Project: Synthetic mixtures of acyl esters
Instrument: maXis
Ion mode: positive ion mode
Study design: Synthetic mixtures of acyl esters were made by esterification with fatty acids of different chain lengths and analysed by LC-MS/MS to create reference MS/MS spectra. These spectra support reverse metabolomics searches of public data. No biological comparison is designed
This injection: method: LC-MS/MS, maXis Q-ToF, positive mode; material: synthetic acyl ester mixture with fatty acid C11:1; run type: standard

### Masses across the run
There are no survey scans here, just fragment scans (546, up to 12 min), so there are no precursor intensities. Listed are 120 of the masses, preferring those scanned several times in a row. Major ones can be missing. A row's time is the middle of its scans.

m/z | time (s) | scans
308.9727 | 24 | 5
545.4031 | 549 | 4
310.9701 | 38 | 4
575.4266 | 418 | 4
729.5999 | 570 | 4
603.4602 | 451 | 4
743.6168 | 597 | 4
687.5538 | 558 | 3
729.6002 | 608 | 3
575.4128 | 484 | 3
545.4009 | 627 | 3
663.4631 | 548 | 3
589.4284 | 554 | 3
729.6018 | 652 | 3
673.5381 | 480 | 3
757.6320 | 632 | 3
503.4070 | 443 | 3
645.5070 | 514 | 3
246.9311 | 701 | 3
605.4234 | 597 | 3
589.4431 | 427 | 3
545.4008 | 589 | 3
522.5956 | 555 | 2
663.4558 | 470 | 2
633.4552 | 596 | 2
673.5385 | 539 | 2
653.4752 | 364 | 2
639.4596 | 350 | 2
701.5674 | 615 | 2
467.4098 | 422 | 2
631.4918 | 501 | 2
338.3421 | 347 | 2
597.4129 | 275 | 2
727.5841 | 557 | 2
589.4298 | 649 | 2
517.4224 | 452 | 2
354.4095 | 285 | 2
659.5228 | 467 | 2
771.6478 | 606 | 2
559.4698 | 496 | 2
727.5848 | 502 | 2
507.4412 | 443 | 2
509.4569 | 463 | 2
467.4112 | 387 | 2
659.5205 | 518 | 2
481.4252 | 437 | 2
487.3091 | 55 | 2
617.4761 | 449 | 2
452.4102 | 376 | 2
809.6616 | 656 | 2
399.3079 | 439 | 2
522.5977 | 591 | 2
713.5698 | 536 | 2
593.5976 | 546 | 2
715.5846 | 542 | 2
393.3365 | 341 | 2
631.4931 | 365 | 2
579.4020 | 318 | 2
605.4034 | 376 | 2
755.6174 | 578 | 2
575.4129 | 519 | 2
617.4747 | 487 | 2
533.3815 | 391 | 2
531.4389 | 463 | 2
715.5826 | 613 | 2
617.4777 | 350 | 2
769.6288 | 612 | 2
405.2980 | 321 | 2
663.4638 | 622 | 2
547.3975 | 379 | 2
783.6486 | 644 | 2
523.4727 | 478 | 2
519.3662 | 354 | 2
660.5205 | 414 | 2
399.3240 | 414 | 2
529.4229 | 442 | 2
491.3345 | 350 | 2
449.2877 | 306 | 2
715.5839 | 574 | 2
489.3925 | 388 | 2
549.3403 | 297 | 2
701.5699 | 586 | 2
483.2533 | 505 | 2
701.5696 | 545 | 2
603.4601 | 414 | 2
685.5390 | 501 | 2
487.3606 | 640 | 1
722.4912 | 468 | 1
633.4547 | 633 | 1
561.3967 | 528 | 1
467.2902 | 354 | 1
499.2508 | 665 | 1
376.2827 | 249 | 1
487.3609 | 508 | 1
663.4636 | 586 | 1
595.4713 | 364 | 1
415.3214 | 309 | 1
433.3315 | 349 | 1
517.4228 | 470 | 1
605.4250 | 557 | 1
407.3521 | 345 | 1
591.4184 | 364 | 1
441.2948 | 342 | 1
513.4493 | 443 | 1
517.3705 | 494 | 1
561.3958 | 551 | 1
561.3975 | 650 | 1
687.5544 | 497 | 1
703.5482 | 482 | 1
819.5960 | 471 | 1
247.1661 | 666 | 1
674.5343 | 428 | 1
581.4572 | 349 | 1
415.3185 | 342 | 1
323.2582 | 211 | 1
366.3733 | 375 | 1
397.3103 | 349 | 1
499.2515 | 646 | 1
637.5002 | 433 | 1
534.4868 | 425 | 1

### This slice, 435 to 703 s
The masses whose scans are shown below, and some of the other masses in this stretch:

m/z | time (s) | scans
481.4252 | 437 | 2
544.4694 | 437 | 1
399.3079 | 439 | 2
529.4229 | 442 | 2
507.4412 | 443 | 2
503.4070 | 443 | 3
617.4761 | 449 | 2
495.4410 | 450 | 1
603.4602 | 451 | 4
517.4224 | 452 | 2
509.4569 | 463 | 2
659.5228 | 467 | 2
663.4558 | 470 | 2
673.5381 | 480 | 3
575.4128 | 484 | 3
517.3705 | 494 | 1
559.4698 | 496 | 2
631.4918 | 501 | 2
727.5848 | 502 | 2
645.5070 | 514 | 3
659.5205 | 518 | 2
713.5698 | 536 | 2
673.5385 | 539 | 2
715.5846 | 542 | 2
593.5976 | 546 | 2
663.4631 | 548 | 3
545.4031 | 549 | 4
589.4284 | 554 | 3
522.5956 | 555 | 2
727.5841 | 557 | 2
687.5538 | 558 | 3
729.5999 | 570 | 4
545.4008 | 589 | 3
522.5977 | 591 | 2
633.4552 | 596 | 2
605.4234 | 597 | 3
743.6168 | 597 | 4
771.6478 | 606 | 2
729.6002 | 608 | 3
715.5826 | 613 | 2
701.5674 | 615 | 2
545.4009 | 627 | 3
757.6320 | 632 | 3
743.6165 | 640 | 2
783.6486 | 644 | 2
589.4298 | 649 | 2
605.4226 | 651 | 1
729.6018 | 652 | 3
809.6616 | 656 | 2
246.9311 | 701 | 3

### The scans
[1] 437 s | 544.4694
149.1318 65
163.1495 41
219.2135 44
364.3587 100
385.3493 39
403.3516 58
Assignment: Tentative composition C33H63NNaO3+. Another ion of the same compound would help confirm this.

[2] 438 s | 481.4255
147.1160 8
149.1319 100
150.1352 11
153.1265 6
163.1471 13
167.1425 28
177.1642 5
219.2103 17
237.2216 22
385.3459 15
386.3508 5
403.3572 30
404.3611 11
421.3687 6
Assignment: Likely formula C30H56O4 ([M+H]+, ion C30H57O4+). Estimated probability 0.98. Class: Fatty Acyls.
Peaks: 403.3572 = C27H47O2+ | 385.3459 = C27H45O+ | 237.2216 = C16H29O+ | 219.2103 = C16H27+ | 177.1642 = C13H21+ | 167.1425 = C11H19O+ | 163.1471 = C12H19+ | 153.1265 = C10H17O+ | 149.1319 = C11H17+ | 147.1160 = C11H15+

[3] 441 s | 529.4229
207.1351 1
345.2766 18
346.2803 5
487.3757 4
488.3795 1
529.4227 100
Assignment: Tentatively 7-[(9Z,12Z)-octadeca-9,12-dienoyl]oxytetradecanoic acid, CCCCCC=CCC=CCCCCCCCC(=O)OC(CCCCCCC)CCCCCC(=O)O or a related isomer (C32H58O4, [M+Na]+). Estimated probability 0.52. Class: Fatty Acyls. Another ion of the same compound would help confirm this.
Peaks: 529.4227 = precursor | 487.3757 = C29H52NaO4+ (C3H6 lost) | 345.2766 = C21H38NaO2+ | 207.1351 = C11H20NaO2+

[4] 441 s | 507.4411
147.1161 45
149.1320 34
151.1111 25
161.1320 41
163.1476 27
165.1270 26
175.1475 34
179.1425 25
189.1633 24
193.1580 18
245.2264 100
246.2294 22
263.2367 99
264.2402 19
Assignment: Elutes with scan 3, and the two masses fit one molecule, C32H58O4, as [M+Na]+ there and [M+H]+ here. The ion is then C32H59O4+.
Peaks: 263.2367 = C18H31O+ | 245.2264 = C18H29+ | 193.1580 = C13H21O+ | 189.1633 = C14H21+ | 179.1425 = C12H19O+ | 175.1475 = C13H19+ | 165.1270 = C11H17O+ | 163.1476 = C12H19+ | 161.1320 = C12H17+ | 151.1111 = C10H15O+ | 149.1320 = C11H17+ | 147.1161 = C11H15+

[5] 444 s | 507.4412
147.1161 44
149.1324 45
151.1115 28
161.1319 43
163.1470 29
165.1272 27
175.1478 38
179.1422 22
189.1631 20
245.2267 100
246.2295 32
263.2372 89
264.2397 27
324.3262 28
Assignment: Elutes with scan 3, and together they fit one molecule, C32H58O4, as [M+Na]+ there and [M+H]+ here. That would make the ion C32H59O4+.
Peaks: 263.2372 = C18H31O+ | 245.2267 = C18H29+ | 189.1631 = C14H21+ | 179.1422 = C12H19O+ | 175.1478 = C13H19+ | 165.1272 = C11H17O+ | 163.1470 = C12H19+ | 161.1319 = C12H17+ | 151.1115 = C10H15O+ | 149.1324 = C11H17+ | 147.1161 = C11H15+

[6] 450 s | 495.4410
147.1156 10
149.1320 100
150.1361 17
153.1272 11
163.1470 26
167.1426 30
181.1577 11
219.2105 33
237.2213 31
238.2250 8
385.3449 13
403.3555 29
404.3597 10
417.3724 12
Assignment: Composition C31H59O4+; not identified further. Estimated probability 1.00. Class: Fatty Acyls.
Peaks: 417.3724 = C28H49O2+ | 237.2213 = C16H29O+ | 219.2105 = C16H27+ | 181.1577 = C12H21O+ | 167.1426 = C11H19O+ | 163.1470 = C12H19+ | 153.1272 = C10H17O+ | 149.1320 = C11H17+ | 147.1156 = C11H15+

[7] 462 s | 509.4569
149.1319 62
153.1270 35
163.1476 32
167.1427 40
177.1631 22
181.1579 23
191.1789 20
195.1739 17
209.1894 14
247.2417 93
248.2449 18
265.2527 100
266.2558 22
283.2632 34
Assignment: Composition C32H61O4+; not identified further. Estimated probability 1.00. Class: Fatty Acyls.
Peaks: 283.2632 = C18H35O2+ | 265.2527 = C18H33O+ | 247.2417 = C18H31+ | 209.1894 = C14H25O+ | 195.1739 = C13H23O+ | 191.1789 = C14H23+ | 181.1579 = C12H21O+ | 177.1631 = C13H21+ | 167.1427 = C11H19O+ | 163.1476 = C12H19+ | 153.1270 = C10H17O+ | 149.1319 = C11H17+

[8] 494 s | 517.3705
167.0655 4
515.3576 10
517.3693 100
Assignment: Likely siloxane background ion. A better scan would help confirm this. Estimated probability 0.93.

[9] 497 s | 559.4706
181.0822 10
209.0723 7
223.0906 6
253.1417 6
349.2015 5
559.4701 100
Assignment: Tentative composition C34H64NaO4+. A better scan would help confirm this.

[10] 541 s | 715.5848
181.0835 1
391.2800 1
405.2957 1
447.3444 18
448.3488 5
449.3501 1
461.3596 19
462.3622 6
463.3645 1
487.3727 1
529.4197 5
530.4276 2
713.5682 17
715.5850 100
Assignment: Likely formula C43H80O6 ([M+Na]+, ion C43H80NaO6+). Estimated probability 0.98. Class: Glycerolipids.
Peaks: 715.5850 = precursor | 461.3596 = C27H50NaO4+ | 447.3444 = C26H48NaO4+ | 405.2957 = C23H42NaO4+

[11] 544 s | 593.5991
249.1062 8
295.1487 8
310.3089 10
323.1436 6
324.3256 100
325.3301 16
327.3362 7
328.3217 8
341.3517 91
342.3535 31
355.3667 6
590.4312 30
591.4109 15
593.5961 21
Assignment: Likely formula C38H76N2O2 ([M+H]+, ion C38H77N2O2+). Estimated probability 0.94. Class: Fatty Acyls.
Peaks: 593.5961 = precursor | 355.3667 = C22H47N2O+ | 341.3517 = C21H45N2O+ | 327.3362 = C20H43N2O+ | 324.3256 = C21H42NO+ | 310.3089 = C20H40NO+
Candidates for C38H76N2O2 [M+H]+, with the chance of each: 14% CCCCCCCCCCCCCCCCC(=O)NCCCCNC(=O)CCCCCCCCCCCCCCCC (in silico) | 86% none of these

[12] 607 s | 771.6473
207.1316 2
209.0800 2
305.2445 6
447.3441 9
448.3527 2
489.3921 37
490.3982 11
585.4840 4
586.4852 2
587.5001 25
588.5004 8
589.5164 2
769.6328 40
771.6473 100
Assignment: Tentative composition C47H88NaO6+. Estimated probability 0.64.
Peaks: 771.6473 = precursor | 587.5001 = C36H68NaO4+ | 585.4840 = C36H66NaO4+ | 489.3921 = C31H53O4+ | 447.3441 = C26H48NaO4+ | 305.2445 = C18H34NaO2+

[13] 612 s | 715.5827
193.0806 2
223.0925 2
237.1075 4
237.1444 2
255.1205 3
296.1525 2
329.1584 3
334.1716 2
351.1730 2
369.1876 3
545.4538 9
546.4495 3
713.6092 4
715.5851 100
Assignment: Tentative composition C43H80NaO6+. A better scan would help confirm this.

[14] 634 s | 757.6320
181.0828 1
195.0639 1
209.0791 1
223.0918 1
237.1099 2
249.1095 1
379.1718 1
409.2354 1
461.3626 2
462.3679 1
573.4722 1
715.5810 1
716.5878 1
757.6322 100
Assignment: Tentative composition C46H86NaO6+.
Peaks: 757.6322 = precursor | 715.5810 = C43H80NaO6+ (C3H6 lost) | 461.3626 = C29H49O4+ | 249.1095 = C12H18NaO4+ | 237.1099 = C11H18NaO4+ | 195.0639 = C10H11O4+ | 181.0828 = C8H14NaO3+

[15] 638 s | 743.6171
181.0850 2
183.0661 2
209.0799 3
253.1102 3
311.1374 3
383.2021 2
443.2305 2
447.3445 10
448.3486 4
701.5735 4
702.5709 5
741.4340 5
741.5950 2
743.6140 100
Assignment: Tentative composition C45H84NaO6+. A better scan would help confirm this.

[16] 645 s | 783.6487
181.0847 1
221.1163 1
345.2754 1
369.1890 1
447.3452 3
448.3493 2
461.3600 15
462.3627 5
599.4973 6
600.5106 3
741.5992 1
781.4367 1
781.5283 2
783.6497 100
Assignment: Likely formula C48H88O6 ([M+Na]+, ion C48H88NaO6+). Estimated probability 0.75. Class: Glycerolipids. A better scan would help confirm this.
Peaks: 783.6497 = precursor | 741.5992 = C45H82NaO6+ (C3H6 lost) | 600.5106 = C39H68O4+• | 461.3600 = C27H50NaO4+ | 447.3452 = C28H47O4+ | 345.2754 = C21H38NaO2+ | 221.1163 = C13H17O3+ | 181.0847 = C10H13O3+

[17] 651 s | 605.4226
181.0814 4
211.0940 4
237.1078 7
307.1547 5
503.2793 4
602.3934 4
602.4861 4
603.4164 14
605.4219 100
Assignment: Tentative composition C39H57O5+. A better scan would help confirm this.

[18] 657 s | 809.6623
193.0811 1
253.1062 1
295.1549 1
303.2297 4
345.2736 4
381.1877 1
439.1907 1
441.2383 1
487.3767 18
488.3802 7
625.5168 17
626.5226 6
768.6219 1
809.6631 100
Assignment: Tentative composition C50H90NaO6+.
Peaks: 809.6631 = precursor | 487.3767 = C31H51O4+ | 303.2297 = C18H32NaO2+ | 253.1062 = C13H17O5+

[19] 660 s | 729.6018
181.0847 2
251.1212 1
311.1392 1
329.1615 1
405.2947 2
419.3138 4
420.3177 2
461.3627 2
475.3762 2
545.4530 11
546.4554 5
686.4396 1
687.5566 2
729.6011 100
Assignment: Likely formula C44H82O6 ([M+Na]+, ion C44H82NaO6+). Estimated probability 0.86. Class: Glycerolipids. A better scan would help confirm this.
Peaks: 729.6011 = precursor | 545.4530 = C33H62NaO4+ | 475.3762 = C30H51O4+ | 461.3627 = C29H49O4+ | 419.3138 = C26H43O4+ | 181.0847 = C10H13O3+

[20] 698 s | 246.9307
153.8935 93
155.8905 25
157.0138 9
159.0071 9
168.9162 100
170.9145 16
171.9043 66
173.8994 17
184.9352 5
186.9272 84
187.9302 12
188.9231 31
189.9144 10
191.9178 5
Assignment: Likely inorganic or metal-containing ion. Estimated probability 0.80.

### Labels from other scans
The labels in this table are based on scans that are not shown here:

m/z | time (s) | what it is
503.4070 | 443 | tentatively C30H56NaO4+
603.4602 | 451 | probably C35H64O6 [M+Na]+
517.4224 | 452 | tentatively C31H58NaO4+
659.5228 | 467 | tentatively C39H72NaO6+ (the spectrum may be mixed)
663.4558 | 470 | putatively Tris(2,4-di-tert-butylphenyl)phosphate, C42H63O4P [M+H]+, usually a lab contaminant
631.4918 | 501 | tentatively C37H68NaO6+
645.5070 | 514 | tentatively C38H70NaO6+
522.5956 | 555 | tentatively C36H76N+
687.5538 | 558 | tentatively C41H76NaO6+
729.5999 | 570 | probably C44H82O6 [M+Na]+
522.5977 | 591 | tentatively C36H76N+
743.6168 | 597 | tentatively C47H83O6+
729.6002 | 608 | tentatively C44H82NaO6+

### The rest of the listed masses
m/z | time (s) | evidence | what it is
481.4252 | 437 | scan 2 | probably C30H56O4 [M+H]+
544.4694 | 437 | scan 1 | tentatively C33H63NNaO3+
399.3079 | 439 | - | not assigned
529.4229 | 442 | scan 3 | tentatively 7-[(9Z,12Z)-octadeca-9,12-dienoyl]oxytetradecanoic acid or an isomer, C32H58O4 [M+Na]+
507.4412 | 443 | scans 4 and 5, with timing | probably [M+H]+ of the molecule that gives 529.4229 (C32H58O4)
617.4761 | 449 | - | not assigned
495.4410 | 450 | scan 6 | C31H59O4+
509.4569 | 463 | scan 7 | C32H61O4+
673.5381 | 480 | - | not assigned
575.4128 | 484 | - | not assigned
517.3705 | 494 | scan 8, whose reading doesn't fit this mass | not assigned
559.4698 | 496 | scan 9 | tentatively C34H64NaO4+
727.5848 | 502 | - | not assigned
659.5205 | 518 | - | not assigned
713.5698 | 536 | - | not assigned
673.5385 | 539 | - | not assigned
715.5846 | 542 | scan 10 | probably C43H80O6 [M+Na]+
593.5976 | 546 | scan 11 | probably C38H76N2O2 [M+H]+
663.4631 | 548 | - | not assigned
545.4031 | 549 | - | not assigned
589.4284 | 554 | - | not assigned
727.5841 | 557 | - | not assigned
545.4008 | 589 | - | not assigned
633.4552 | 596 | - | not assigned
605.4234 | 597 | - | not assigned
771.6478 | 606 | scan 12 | tentatively C47H88NaO6+
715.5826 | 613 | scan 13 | tentatively C43H80NaO6+
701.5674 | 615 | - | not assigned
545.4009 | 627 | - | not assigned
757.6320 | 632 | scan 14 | tentatively C46H86NaO6+
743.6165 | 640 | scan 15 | tentatively C45H84NaO6+
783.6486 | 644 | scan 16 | probably C48H88O6 [M+Na]+
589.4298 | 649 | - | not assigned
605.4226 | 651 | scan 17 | tentatively C39H57O5+
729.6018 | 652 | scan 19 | probably C44H82O6 [M+Na]+
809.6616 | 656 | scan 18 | tentatively C50H90NaO6+
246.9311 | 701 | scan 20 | probably an inorganic or metal-containing ion

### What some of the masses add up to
- At 442 s, 2 masses probably come from one molecule, tentatively 7-[(9Z,12Z)-octadeca-9,12-dienoyl]oxytetradecanoic acid or an isomer (C32H58O4): 529.4229 [M+Na]+ and 507.4412 [M+H]+.